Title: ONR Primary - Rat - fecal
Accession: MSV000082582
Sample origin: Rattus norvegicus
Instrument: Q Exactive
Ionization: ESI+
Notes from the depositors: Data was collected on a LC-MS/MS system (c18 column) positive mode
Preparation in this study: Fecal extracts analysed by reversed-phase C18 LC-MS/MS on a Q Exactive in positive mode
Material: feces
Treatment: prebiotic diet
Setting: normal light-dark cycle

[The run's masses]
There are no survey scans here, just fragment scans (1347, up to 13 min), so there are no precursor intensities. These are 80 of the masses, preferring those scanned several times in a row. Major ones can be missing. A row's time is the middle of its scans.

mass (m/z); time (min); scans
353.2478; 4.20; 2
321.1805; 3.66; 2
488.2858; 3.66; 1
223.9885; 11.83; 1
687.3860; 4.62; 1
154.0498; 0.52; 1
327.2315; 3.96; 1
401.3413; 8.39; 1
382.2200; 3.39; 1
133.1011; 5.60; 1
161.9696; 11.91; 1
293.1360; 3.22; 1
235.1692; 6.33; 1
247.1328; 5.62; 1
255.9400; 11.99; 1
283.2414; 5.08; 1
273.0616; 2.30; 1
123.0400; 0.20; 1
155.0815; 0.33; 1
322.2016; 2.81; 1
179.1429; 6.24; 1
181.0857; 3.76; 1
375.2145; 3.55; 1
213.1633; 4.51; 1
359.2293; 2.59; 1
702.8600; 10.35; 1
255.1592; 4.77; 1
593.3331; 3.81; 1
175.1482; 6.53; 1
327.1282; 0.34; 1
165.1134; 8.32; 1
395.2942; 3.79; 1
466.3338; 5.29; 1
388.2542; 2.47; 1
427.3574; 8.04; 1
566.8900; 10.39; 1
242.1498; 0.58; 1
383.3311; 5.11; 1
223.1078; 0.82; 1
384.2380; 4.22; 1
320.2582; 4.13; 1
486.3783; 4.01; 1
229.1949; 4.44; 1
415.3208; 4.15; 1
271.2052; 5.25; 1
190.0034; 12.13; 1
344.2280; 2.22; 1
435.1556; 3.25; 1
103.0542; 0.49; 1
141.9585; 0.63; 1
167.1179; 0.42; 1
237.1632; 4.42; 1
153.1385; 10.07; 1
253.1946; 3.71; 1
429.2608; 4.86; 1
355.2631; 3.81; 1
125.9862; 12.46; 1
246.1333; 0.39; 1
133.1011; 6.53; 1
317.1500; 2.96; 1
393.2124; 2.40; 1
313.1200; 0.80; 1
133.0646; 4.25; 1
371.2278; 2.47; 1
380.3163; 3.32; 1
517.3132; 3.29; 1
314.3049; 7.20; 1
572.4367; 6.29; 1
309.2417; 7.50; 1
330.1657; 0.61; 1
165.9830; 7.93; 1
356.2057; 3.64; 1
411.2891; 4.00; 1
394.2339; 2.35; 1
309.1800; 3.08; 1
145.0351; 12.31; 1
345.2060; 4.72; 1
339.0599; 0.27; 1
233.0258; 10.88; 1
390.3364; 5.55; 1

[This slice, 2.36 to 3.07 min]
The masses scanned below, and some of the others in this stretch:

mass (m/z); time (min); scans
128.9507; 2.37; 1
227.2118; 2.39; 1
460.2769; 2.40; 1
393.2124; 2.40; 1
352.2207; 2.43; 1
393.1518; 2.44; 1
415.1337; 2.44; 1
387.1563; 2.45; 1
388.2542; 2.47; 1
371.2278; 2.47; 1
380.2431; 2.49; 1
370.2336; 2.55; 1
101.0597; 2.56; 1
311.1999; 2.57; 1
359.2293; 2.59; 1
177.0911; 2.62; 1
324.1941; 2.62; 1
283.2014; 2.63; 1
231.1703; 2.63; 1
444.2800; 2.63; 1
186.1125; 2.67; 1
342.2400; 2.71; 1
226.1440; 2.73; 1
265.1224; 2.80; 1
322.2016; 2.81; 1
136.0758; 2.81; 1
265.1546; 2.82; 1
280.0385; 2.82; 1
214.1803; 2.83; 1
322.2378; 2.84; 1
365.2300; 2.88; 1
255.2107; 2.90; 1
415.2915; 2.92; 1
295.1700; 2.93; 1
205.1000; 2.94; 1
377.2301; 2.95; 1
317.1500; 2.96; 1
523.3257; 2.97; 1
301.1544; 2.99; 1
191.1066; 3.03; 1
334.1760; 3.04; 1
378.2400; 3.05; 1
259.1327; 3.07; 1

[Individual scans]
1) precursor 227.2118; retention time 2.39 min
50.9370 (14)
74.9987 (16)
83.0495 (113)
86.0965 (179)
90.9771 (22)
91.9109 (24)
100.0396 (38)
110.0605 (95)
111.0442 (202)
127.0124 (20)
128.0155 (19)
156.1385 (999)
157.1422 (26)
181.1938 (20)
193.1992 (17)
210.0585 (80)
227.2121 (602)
Likely formula C13H26N2O ([M+H]+, ion C13H27N2O+). A better scan would help confirm this. Estimated probability 0.73.
Fragment ions: 227.2121 = precursor; 156.1385 = C9H18NO+ (loss of C4H9N); 110.0605 = C6H8NO+; 86.0965 = C5H12N+; 83.0495 = C5H7O+

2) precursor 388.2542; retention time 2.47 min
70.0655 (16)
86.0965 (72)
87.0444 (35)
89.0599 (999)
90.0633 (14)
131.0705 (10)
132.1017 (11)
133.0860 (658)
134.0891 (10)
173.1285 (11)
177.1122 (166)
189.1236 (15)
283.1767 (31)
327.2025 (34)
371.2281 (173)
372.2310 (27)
[M+NH4]+ of C16H34O9, probably Octaethylene glycol, OCCOCCOCCOCCOCCOCCOCCOCCO. Estimated probability 0.90. Likely class: Organooxygen compounds.
Fragment ions: 371.2281 = C16H35O9+ (loss of NH3); 177.1122 = C8H17O4+ from *CCOCCOCCOCCO; 133.0860 = C6H13O3+ from *CCOCCOCCO; 89.0599 = C4H9O2+ from *CCOCCO
Ranked candidates for C16H34O9 [M+NH4]+: Octaethylene glycol, OCCOCCOCCOCCOCCOCCOCCOCCO: 0.90; other: 0.10

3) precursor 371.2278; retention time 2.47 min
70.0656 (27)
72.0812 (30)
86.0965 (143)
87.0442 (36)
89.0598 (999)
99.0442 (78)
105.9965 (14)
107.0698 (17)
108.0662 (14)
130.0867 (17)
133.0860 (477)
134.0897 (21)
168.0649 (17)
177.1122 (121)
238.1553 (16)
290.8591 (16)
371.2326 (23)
Appears at about the same time as scan 2, and the two masses fit one molecule, C16H34O9, as [M+NH4]+ there and [M+H]+ here. Without that clue: Fragments with one fitting formula: 133.0860 C6H13O3+, 99.0442 C5H7O2+, 89.0598 C4H9O2+, 86.0965 C5H12N+. Possible markers: 133.0860 (polyethylene glycol unit), 89.0598 (polyethylene glycol unit).

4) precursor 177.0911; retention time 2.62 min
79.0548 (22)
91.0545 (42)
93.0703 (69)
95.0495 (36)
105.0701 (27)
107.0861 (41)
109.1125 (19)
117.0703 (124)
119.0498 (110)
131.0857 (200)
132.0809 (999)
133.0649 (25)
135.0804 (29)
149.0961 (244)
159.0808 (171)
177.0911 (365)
Likely formula C11H12O2 ([M+H]+, ion C11H13O2+).

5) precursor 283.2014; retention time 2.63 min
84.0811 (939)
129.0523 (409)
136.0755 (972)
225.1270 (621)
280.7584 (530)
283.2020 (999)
Likely formula C15H26N2O3 ([M+H]+, ion C15H27N2O3+). Estimated probability 0.71.
Fragment ions: 283.2020 = precursor; 136.0755 = C8H10NO+; 84.0811 = C5H10N+

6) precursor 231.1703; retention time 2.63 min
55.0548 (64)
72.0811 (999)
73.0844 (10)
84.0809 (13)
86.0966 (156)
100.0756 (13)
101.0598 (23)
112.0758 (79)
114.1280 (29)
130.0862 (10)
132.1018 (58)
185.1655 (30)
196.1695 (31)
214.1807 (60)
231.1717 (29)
Likely formula C11H22N2O3 ([M+H]+, ion C11H23N2O3+). Estimated probability 1.00.
Fragment ions: 231.1717 = precursor; 132.1018 = C6H14NO2+ (loss of C5H9NO); 112.0758 = C6H10NO+; 86.0966 = C5H12N+; 72.0811 = C4H10N+; 55.0548 = C4H7+
Ranked candidates for C11H22N2O3 [M+H]+: Valylleucine, CC(C)CC(NC(=O)C(N)C(C)C)C(=O)O: 0.12; ValylIsoleucine, CCC(C)C(NC(=O)C(N)C(C)C)C(=O)O: 0.07; other: 0.81

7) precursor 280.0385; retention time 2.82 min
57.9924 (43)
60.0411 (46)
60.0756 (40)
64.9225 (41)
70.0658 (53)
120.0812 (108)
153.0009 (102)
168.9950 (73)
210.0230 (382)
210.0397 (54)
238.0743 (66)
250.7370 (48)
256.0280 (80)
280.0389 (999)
Candidate ion formulas, none certain: C11H10N3O4S+ 0.77. The first would be C11H9N3O4S as [M+H]+. Assuming C11H10N3O4S+: fragment formulas: 210.0230 C9H8NO3S+, 168.9950 C7H5O3S+, 153.0009 C7H5O2S+, 120.0812 C8H10N+, 57.9924 CNO2+.

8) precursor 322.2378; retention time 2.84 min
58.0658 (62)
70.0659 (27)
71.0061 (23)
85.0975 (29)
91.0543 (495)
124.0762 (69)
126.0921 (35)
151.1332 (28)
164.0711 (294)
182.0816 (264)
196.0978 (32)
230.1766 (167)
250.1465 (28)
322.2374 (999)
Likely formula C19H32NO3 ([M]+, ion C19H32NO3+). Estimated probability 0.73.
Fragment ions: 322.2374 = precursor; 196.0978 = C10H14NO3+; 182.0816 = C9H12NO3+; 164.0711 = C9H10NO2+; 126.0921 = C7H12NO+; 124.0762 = C7H10NO+; 91.0543 = C7H7+; 70.0659 = C4H8N+; 58.0658 = C3H8N+
Ranked candidates for C19H32NO3 [M]+: C[N+](C)(CCCCCCCCC(O)C(=O)O)Cc1ccccc1 (in silico): 0.20; other: 0.80

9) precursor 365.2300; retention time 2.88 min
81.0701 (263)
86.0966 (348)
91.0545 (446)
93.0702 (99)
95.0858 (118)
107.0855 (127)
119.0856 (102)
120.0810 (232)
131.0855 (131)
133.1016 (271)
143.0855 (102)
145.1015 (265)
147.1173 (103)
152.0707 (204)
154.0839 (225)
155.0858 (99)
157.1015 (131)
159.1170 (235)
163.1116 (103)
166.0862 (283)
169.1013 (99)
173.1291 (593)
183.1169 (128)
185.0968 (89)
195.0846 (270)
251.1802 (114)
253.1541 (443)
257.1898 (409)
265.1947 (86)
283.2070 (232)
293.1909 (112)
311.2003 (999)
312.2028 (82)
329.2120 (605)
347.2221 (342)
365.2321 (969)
Fragments with one fitting formula: 173.1291 C8H17N2O2+, 169.1013 C13H13+, 163.1116 C11H15O+, 159.1170 C12H15+, 157.1015 C12H13+, 152.0707 C8H10NO2+, 147.1173 C11H15+, 145.1015 C11H13+, 143.0855 C11H11+, 133.1016 C10H13+, 131.0855 C10H11+, 120.0810 C8H10N+, 119.0856 C9H11+, 107.0855 C8H11+, 95.0858 C7H11+, 93.0702 C7H9+, 91.0545 C7H7+, 86.0966 C5H12N+, 81.0701 C6H9+. Possible markers: 120.0810 (phenylalanine immonium), 91.0545 (benzyl or tropylium), 86.0966 (leucine or isoleucine immonium).

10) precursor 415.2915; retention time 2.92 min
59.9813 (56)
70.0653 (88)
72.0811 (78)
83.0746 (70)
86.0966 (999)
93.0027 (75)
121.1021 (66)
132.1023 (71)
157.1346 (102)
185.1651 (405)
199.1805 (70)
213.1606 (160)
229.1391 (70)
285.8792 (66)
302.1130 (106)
Likely formula C20H38N4O5 ([M+H]+, ion C20H39N4O5+). Estimated probability 0.95. Likely class: Polypeptides.
Fragment ions: 213.1606 = C11H21N2O2+; 199.1805 = C11H23N2O+; 185.1651 = C10H21N2O+; 157.1346 = C8H17N2O+; 132.1023 = C6H14NO2+; 121.1021 = C9H13+; 86.0966 = C5H12N+; 72.0811 = C4H10N+; 70.0653 = C4H8N+

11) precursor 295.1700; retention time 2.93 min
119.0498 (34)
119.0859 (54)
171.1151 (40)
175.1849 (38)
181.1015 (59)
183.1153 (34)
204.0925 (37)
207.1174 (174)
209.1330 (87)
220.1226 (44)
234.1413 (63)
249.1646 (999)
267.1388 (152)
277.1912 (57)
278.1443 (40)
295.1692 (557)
Composition C20H23O2+; not identified further. Estimated probability 1.00.
Fragment ions: 295.1692 = precursor; 267.1388 = C18H19O2+ (loss of C2H4); 249.1646 = C19H21+ (loss of CH2O2); 209.1330 = C16H17+ (loss of C4H6O2); 207.1174 = C16H15+ (loss of C4H8O2); 181.1015 = C14H13+; 119.0859 = C9H11+

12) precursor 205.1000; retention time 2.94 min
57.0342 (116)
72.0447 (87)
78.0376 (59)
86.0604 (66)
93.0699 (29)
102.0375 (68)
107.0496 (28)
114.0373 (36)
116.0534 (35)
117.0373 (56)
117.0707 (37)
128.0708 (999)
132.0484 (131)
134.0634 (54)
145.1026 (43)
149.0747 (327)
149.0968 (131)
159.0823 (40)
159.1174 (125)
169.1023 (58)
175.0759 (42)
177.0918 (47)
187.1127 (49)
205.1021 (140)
Likely formula C8H16N2O2S ([M+H]+, ion C8H17N2O2S+). Estimated probability 0.91. Likely class: Carboxylic acids and derivatives.
Fragment ions: 205.1021 = precursor; 149.0747 = C5H13N2OS+ (loss of C3H4O); 134.0634 = C5H12NOS+ (loss of C3H5NO); 132.0484 = C5H10NOS+ (loss of C3H7NO); 128.0708 = C6H10NO2+ (loss of C2H7NS); 117.0373 = C5H9OS+ (loss of C3H8N2O); 102.0375 = C4H8NS+; 86.0604 = C4H8NO+; 78.0376 = C2H8NS+; 72.0447 = C3H6NO+; 57.0342 = C3H5O+
Ranked candidates for C8H16N2O2S [M+H]+: CCC(=O)NCCC(=O)NCCS (in silico): 0.10; other: 0.90

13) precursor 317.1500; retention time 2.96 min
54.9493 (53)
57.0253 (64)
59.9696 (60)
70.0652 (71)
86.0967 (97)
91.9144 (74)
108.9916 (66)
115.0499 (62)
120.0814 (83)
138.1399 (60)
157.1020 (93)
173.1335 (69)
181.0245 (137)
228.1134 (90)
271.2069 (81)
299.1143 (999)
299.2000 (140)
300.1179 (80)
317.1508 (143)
Composition C20H22NaO2+; not identified further. Another ion of the same compound would help confirm this. Much of the strong signal is not assigned to this ion.

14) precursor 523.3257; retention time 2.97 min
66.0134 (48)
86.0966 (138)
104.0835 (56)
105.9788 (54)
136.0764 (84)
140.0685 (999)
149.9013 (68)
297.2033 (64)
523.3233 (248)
Fragments with one fitting formula: 136.0764 C8H10NO+, 86.0966 C5H12N+.

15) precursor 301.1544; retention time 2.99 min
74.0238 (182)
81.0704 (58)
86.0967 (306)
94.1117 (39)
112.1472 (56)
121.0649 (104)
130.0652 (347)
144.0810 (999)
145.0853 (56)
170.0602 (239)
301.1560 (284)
Composition C17H21N2O3+; not identified further. Estimated probability 0.99.
Fragment ions: 301.1560 = precursor; 170.0602 = C11H8NO+; 144.0810 = C10H10N+; 130.0652 = C9H8N+; 121.0649 = C8H9O+; 86.0967 = C5H12N+; 81.0704 = C6H9+; 74.0238 = C2H4NO2+

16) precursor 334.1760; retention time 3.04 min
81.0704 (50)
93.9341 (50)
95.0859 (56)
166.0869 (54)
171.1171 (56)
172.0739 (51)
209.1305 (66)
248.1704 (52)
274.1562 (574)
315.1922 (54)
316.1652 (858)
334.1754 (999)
Best ion formula, uncertain: C17H24N3O4+. Estimated probability 0.64.
Fragment ions: 334.1754 = precursor; 316.1652 = C17H22N3O3+ (loss of H2O); 274.1562 = C15H20N3O2+ (loss of C2H4O2); 171.1171 = C13H15+; 166.0869 = C9H12NO2+; 95.0859 = C7H11+; 81.0704 = C6H9+

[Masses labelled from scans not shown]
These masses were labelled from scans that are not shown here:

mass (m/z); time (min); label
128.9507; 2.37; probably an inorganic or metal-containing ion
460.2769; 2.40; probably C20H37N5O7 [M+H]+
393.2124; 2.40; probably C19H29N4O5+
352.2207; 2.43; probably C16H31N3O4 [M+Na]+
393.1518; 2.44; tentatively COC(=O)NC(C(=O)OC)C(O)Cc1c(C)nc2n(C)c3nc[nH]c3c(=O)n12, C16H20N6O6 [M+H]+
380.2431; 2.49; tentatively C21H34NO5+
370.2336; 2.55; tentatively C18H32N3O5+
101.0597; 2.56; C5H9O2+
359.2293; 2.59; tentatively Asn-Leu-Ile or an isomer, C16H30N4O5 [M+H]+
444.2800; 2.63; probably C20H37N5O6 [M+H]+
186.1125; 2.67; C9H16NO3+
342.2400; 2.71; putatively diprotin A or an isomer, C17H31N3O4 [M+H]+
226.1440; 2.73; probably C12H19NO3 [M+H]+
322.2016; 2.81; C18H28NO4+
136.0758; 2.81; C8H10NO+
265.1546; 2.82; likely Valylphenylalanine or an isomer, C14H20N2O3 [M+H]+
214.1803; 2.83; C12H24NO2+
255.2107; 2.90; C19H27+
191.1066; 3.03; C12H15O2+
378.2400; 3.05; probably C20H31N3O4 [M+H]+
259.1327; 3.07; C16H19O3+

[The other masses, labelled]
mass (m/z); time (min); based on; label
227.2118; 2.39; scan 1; probably C13H26N2O [M+H]+
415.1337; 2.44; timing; probably [M+Na]+ of the molecule that gives 393.1518 (C16H20N6O6)
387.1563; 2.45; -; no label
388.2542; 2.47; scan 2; likely Octaethylene glycol, C16H34O9 [M+NH4]+, usually a lab contaminant
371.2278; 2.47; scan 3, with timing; probably [M+H]+ of the molecule that gives 388.2542 (likely Octaethylene glycol), usually a lab contaminant
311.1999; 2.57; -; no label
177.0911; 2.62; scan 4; probably C11H12O2 [M+H]+
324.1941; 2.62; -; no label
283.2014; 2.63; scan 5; probably C15H26N2O3 [M+H]+
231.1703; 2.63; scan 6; probably C11H22N2O3 [M+H]+
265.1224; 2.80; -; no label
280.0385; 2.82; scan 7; no label
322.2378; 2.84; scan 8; probably C19H32NO3 [M]+
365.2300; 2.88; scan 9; no label
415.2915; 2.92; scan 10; probably C20H38N4O5 [M+H]+
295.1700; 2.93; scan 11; C20H23O2+
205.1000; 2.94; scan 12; probably C8H16N2O2S [M+H]+
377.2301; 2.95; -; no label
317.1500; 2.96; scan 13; probably C20H22NaO2+ (the spectrum may be mixed)
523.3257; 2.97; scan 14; no label
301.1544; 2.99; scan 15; C17H21N2O3+
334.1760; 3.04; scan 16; tentatively C17H24N3O4+

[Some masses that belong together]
- At 2.44 min, 2 masses probably come from one molecule, tentatively COC(=O)NC(C(=O)OC)C(O)Cc1c(C)nc2n(C)c3nc[nH]c3c(=O)n12 (C16H20N6O6): 393.1518 [M+H]+ and 415.1337 [M+Na]+.
- At 2.47 min, 2 masses probably come from one molecule, likely Octaethylene glycol (C16H34O9), usually a lab contaminant: 388.2542 [M+NH4]+ and 371.2278 [M+H]+.